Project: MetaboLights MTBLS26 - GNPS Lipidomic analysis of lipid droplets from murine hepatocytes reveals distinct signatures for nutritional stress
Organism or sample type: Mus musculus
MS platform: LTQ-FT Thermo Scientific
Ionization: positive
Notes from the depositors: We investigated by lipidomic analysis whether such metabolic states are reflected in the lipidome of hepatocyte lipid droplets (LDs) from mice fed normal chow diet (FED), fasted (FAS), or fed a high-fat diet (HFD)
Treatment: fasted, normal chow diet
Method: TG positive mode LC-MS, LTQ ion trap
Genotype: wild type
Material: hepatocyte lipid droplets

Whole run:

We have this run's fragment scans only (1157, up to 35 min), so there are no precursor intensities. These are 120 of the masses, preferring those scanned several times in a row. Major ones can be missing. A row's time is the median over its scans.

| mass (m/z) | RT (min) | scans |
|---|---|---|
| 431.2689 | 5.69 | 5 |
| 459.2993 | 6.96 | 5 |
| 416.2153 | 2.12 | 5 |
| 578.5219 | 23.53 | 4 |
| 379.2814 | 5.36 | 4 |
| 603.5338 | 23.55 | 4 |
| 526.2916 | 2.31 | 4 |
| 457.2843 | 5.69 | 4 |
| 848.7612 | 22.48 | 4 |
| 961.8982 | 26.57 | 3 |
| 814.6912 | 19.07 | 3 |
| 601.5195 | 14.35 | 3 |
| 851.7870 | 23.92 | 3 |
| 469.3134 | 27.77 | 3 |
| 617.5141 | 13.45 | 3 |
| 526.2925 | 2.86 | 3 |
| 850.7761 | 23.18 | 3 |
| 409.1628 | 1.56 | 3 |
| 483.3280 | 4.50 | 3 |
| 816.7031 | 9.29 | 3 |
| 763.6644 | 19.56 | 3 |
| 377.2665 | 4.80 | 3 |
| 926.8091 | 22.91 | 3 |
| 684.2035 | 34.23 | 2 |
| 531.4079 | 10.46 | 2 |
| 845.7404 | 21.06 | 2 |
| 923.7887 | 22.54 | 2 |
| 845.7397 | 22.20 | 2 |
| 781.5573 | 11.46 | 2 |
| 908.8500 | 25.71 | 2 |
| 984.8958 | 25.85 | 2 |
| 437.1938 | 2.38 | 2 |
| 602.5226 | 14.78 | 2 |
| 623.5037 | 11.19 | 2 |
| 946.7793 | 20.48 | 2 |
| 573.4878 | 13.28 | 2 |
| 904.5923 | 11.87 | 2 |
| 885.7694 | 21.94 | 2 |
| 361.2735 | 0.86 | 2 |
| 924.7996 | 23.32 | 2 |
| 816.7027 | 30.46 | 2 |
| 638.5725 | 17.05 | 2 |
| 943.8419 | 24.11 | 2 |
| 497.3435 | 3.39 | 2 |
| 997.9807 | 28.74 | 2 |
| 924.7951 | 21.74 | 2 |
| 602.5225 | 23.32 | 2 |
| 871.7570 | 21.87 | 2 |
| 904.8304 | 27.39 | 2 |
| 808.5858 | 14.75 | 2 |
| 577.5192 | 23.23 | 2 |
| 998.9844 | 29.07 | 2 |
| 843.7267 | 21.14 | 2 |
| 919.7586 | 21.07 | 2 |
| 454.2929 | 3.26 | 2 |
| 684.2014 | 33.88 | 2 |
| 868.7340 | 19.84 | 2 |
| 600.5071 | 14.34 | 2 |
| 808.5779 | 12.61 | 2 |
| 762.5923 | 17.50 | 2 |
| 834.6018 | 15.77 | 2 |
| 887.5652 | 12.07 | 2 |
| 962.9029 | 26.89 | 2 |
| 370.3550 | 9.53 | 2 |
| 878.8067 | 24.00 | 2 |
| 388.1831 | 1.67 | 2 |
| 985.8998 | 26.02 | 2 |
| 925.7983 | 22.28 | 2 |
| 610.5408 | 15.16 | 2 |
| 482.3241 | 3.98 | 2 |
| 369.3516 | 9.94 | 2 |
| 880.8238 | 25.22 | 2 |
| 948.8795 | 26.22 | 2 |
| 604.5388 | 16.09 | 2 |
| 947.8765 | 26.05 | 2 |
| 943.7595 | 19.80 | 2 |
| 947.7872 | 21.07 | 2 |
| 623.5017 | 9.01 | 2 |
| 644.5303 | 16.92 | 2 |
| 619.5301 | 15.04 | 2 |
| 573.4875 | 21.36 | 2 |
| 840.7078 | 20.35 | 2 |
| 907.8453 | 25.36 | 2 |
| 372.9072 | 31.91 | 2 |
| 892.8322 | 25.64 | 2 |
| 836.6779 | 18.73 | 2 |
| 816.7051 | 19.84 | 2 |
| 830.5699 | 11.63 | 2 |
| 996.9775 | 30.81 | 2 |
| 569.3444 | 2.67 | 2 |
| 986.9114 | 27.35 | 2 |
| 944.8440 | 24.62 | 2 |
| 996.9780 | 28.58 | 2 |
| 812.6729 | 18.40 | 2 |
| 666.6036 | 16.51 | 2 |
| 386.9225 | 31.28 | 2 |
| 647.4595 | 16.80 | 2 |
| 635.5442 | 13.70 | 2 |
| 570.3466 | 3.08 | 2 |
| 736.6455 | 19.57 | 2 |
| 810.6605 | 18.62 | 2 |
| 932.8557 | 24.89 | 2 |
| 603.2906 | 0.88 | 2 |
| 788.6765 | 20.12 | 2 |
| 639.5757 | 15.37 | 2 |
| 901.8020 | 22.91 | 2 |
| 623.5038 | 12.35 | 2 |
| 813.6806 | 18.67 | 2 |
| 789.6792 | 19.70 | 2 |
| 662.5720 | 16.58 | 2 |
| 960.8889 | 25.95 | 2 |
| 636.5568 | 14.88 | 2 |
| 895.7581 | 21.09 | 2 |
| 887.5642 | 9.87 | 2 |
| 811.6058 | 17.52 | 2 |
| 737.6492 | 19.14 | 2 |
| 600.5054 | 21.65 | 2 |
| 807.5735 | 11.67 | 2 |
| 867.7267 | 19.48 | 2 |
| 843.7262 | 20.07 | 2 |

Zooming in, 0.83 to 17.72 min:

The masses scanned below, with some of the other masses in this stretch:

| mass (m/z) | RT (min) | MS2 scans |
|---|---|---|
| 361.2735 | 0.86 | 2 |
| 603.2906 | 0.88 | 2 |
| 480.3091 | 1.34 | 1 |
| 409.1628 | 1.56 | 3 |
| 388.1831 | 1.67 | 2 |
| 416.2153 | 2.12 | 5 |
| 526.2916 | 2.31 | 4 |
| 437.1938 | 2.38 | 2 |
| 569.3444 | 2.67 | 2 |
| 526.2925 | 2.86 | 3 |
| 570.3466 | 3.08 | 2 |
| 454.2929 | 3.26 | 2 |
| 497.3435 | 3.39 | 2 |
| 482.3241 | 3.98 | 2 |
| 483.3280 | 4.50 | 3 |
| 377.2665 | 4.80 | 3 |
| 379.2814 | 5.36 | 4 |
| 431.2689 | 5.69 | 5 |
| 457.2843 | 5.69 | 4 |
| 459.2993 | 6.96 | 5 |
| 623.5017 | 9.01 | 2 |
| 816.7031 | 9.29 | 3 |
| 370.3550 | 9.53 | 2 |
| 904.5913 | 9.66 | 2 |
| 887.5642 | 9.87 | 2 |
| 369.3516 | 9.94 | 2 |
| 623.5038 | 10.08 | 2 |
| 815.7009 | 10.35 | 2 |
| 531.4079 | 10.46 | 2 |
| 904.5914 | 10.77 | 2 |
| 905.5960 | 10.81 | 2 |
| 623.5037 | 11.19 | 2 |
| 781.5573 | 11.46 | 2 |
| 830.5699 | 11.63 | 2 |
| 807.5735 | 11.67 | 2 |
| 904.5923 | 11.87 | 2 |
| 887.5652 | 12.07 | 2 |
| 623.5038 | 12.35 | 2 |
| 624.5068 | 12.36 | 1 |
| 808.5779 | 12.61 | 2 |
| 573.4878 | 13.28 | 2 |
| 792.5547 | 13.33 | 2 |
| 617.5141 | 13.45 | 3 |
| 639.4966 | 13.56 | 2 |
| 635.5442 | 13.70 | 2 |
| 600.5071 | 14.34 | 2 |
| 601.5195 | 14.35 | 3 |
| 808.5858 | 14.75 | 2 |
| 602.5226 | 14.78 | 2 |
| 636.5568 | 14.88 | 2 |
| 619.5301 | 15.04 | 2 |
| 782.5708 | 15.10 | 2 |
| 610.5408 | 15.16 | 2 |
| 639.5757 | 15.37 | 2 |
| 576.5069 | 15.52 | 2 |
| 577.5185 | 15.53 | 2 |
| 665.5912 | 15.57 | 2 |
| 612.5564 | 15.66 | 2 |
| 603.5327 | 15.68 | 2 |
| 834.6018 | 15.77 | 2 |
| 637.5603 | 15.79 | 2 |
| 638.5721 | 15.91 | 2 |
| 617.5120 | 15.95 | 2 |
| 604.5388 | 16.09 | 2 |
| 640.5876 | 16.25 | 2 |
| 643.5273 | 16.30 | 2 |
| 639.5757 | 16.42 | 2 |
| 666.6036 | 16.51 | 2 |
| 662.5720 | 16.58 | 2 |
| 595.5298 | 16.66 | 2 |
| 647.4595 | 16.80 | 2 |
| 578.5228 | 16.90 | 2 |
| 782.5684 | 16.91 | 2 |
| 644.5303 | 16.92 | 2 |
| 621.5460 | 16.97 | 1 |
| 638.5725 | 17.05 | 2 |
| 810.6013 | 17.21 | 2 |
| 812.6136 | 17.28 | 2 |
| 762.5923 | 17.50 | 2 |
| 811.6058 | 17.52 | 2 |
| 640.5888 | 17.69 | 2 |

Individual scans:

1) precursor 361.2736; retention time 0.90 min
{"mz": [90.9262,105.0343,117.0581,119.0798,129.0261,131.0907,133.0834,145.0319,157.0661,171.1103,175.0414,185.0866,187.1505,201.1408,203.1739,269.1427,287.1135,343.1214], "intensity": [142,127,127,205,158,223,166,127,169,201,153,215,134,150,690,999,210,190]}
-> Ion formula probably C23H37O3+. Some main peaks are unassigned, so the spectrum may be mixed.

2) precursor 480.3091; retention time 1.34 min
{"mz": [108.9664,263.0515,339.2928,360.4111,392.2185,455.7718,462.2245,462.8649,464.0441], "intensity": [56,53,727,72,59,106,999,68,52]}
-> Ion formula probably C23H47NO7P+. Some main peaks are unassigned, so the spectrum may be mixed.

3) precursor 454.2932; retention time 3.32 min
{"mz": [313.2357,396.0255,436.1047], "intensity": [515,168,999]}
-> Ion formula probably C21H45NO7P+. Some main peaks are unassigned, so the spectrum may be mixed.

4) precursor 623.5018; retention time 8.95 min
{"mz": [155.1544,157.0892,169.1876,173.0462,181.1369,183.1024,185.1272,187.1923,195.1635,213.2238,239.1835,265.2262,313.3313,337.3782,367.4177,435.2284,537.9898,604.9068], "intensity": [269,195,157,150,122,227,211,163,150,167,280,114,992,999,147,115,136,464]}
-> Ion formula probably C41H67O4+. This scan alone may not settle the call. Some main peaks are unassigned, so the spectrum may be mixed.

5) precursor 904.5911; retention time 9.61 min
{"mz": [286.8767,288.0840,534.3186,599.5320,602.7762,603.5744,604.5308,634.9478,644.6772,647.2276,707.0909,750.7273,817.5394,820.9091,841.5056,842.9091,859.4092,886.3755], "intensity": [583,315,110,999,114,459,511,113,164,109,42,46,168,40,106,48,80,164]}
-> Ion formula probably C47H87NO13P+. (p = 0.44).
Assigned peaks: m/z 604.5308 C38H70NO4+; m/z 603.5744 C40H75O3+; m/z 534.3186 C26H49NO8P+

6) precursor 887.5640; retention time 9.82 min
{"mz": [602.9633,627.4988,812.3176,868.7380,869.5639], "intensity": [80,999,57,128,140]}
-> Tentatively the lipid PI 38:4 (C47H83O13P, [M+H]+). This scan alone may not settle the call. (p = 0.66)

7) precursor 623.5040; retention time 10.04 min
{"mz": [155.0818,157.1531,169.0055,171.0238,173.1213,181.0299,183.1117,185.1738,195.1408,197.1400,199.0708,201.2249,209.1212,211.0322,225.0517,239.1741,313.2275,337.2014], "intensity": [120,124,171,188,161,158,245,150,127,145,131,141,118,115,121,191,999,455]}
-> Ion formula probably C41H67O4+. This scan alone may not settle the call. Some main peaks are unassigned, so the spectrum may be mixed.

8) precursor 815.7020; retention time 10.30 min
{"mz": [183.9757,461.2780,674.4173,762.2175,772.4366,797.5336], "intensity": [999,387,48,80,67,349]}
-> Ion formula probably C47H96N2O6P+. This scan alone may not settle the call.

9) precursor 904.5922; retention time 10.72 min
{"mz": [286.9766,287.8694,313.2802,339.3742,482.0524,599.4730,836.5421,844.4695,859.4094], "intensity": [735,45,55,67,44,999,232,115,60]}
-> Ion formula probably C47H87NO13P+. (p = 0.74).
Assigned peaks: m/z 836.5421 C46H79NO10P+

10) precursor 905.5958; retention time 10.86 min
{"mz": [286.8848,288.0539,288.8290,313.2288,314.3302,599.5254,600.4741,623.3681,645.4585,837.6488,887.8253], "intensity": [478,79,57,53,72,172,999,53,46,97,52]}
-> Ion formula probably C47H87NO13P+. What was isolated is the M+1 isotope of that ion. (p = 0.52)

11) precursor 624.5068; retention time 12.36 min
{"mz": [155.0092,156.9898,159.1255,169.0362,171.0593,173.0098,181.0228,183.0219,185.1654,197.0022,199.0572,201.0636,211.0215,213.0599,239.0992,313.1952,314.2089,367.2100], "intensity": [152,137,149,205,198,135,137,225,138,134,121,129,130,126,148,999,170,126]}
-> Ion formula probably C41H67O4+. What was isolated is the M+1 isotope of that ion.

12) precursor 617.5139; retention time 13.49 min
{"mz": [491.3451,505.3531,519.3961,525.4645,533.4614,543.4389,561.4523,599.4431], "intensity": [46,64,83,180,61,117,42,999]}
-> Ion formula probably C39H69O5+. Some main peaks are unassigned, so the spectrum may be mixed.

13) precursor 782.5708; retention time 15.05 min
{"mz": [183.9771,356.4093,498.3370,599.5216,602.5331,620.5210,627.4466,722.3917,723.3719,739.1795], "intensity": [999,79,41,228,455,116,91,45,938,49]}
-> Ion formula probably C44H81NO8P+. This scan alone may not settle the call.

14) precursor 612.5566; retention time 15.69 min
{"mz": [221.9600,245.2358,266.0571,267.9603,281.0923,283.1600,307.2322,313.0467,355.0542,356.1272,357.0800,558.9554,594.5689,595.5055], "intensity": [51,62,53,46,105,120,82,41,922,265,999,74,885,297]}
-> Ion formula probably C37H74NO5+. This scan alone may not settle the call. Some main peaks are unassigned, so the spectrum may be mixed.

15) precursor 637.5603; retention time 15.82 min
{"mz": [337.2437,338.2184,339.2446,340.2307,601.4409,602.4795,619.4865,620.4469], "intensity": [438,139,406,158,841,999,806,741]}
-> Ion formula probably C39H74NO5+. What was isolated is the M+1 isotope of that ion.

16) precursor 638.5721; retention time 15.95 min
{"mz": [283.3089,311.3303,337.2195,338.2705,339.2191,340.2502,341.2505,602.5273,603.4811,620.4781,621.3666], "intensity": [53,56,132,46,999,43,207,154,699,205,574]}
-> Ion formula probably C39H76NO5+. This scan alone may not settle the call.

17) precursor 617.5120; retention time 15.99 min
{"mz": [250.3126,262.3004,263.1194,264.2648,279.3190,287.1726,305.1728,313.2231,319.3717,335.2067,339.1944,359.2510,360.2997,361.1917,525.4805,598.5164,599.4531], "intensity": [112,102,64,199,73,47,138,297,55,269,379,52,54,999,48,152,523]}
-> Ion formula probably C37H70NaO5+. Another ion of the same compound would help confirm this. Some main peaks are unassigned, so the spectrum may be mixed.

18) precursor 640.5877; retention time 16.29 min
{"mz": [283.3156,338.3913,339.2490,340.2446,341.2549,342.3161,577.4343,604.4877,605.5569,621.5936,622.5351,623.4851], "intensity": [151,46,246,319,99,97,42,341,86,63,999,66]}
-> Ion formula probably C39H78NO5+. Some main peaks are unassigned, so the spectrum may be mixed.

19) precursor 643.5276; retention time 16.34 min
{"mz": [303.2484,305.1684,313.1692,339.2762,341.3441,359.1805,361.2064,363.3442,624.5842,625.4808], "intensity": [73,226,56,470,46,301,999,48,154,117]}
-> Ion formula probably C39H72NaO5+. Another ion of the same compound would help confirm this. Some main peaks are unassigned, so the spectrum may be mixed.

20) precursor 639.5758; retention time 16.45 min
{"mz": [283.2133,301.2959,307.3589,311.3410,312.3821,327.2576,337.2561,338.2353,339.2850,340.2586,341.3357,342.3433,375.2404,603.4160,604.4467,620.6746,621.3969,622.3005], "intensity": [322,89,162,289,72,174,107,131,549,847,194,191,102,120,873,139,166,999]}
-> Ion formula probably C39H76NO5+. What was isolated is the M+1 isotope of that ion.

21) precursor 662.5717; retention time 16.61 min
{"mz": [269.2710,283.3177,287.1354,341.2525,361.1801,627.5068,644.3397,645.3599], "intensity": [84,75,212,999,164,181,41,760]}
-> Ion formula probably C41H76NO5+. This scan alone may not settle the call. Some main peaks are unassigned, so the spectrum may be mixed.

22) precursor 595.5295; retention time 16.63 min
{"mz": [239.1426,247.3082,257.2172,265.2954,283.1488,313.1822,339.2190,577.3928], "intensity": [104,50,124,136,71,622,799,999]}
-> Ion formula probably C37H71O5+. Some main peaks are unassigned, so the spectrum may be mixed.

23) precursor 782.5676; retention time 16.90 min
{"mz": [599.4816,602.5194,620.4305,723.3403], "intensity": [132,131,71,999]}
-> Ion formula probably C44H81NO8P+. This scan alone may not settle the call. Some main peaks are unassigned, so the spectrum may be mixed.

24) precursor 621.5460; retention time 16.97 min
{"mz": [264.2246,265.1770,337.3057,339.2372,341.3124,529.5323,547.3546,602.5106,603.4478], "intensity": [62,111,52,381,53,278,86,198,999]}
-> Ion formula probably C39H73O5+. Another ion of the same compound would help confirm this. Some main peaks are unassigned, so the spectrum may be mixed.

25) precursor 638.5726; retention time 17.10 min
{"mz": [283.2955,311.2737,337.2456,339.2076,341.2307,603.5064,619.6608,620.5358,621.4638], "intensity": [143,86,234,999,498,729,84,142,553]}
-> Ion formula probably C39H76NO5+. This scan alone may not settle the call. Some main peaks are unassigned, so the spectrum may be mixed.

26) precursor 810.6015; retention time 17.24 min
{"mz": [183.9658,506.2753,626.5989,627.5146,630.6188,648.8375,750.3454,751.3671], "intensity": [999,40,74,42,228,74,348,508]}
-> Tentatively the lipid PC 38:4 (C46H84NO8P, [M+H]+). This scan alone may not settle the call. (p = 0.69).
Assigned peaks: m/z 630.6188 C42H80NO2+; m/z 183.9658 C2H3NO7P+

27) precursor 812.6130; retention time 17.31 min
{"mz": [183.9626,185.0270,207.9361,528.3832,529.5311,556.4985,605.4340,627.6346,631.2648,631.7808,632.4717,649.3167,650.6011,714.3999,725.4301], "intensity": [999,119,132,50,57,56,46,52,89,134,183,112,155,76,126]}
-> Tentatively the lipid PC 38:3 (C46H86NO8P, [M+H]+). This scan alone may not settle the call. (p = 0.66).
Assigned peaks: m/z 627.6346 C40H83O4+; m/z 529.5311 C37H69O+; m/z 528.3832 C29H55NO5P+; m/z 183.9626 C2H3NO7P+

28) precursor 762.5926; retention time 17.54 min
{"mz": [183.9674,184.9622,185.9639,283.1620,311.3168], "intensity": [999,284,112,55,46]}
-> Ion formula probably C42H83NO8P+. What was isolated is the M+2 isotope of that ion.

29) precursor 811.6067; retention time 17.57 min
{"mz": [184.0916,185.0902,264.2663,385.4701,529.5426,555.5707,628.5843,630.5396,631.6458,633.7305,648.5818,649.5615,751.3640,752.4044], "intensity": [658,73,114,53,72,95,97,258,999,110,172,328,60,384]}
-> Ion formula probably C46H85NO8P+. What was isolated is the M+1 isotope of that ion.

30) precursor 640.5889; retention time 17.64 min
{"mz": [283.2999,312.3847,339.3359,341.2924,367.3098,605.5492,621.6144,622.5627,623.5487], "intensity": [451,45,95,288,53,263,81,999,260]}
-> Ion formula probably C39H78NO5+.

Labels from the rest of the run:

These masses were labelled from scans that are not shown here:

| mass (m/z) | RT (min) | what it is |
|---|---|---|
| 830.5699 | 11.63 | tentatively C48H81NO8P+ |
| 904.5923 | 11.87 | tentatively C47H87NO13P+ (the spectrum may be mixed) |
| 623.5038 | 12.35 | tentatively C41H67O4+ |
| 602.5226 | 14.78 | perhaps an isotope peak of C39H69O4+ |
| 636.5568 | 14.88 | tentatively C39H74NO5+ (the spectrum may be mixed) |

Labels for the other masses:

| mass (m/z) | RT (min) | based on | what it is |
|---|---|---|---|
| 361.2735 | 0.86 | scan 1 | tentatively C23H37O3+ (the spectrum may be mixed) |
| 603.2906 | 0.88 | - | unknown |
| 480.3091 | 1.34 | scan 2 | tentatively C23H47NO7P+ (the spectrum may be mixed) |
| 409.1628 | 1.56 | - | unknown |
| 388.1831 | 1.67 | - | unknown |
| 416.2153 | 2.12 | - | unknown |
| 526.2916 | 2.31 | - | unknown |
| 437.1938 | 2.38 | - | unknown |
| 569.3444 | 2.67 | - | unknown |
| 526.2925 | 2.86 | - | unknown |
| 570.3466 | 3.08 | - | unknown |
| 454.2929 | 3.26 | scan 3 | tentatively C21H45NO7P+ (the spectrum may be mixed) |
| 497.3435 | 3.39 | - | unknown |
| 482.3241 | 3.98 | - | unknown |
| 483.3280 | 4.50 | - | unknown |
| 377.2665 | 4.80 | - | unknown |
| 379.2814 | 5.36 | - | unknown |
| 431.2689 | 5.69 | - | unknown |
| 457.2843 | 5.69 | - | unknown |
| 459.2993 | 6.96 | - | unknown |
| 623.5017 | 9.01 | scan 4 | tentatively C41H67O4+ (the spectrum may be mixed) |
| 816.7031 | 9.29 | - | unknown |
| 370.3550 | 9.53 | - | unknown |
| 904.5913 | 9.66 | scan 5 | tentatively C47H87NO13P+ |
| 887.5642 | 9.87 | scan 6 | tentatively PI 38:4, C47H83O13P [M+H]+ |
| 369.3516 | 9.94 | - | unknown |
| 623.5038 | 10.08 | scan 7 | tentatively C41H67O4+ (the spectrum may be mixed) |
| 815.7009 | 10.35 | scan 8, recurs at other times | tentatively C47H96N2O6P+ (perhaps background, or a peak's tail) |
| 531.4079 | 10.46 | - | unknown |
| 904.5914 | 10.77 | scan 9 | tentatively C47H87NO13P+ |
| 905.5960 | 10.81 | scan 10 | perhaps an isotope peak of C47H87NO13P+ |
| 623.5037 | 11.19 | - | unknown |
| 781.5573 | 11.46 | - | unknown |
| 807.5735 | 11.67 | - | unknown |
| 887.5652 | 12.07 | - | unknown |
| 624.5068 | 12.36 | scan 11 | perhaps an isotope peak of C41H67O4+ |
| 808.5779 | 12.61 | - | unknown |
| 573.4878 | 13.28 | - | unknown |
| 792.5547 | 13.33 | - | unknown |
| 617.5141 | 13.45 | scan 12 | tentatively C39H69O5+ (the spectrum may be mixed) |
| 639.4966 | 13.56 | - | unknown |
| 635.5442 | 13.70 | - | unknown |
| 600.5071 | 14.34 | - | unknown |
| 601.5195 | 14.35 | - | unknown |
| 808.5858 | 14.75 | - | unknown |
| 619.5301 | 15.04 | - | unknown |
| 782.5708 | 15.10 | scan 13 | tentatively C44H81NO8P+ |
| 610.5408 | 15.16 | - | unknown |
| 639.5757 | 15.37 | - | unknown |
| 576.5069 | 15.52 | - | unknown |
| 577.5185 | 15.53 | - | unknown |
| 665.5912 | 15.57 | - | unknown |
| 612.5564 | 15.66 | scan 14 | tentatively C37H74NO5+ (the spectrum may be mixed) |
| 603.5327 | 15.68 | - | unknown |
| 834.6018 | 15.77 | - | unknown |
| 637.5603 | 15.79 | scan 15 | perhaps an isotope peak of C39H74NO5+ |
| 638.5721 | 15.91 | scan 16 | tentatively C39H76NO5+ |
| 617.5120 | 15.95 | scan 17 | tentatively C37H70NaO5+ (the spectrum may be mixed) |
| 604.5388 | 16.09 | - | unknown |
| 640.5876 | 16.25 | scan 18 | tentatively C39H78NO5+ (the spectrum may be mixed) |
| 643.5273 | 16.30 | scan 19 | tentatively C39H72NaO5+ (the spectrum may be mixed) |
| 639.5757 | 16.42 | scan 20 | perhaps an isotope peak of C39H76NO5+ |
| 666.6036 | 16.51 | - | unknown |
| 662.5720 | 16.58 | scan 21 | tentatively C41H76NO5+ (the spectrum may be mixed) |
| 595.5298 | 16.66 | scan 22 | tentatively C37H71O5+ (the spectrum may be mixed) |
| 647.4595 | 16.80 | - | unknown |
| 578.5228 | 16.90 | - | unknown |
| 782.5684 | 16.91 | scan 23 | tentatively C44H81NO8P+ (the spectrum may be mixed) |
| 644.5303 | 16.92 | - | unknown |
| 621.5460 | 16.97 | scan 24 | tentatively C39H73O5+ (the spectrum may be mixed) |
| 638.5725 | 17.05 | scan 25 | tentatively C39H76NO5+ (the spectrum may be mixed) |
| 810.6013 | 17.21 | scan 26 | tentatively PC 38:4, C46H84NO8P [M+H]+ |
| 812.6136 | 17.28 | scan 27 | tentatively PC 38:3, C46H86NO8P [M+H]+ |
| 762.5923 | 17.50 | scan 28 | perhaps an isotope peak of C42H83NO8P+ |
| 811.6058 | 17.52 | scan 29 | perhaps an isotope peak of C46H85NO8P+ |
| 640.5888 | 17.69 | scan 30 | tentatively C39H78NO5+ |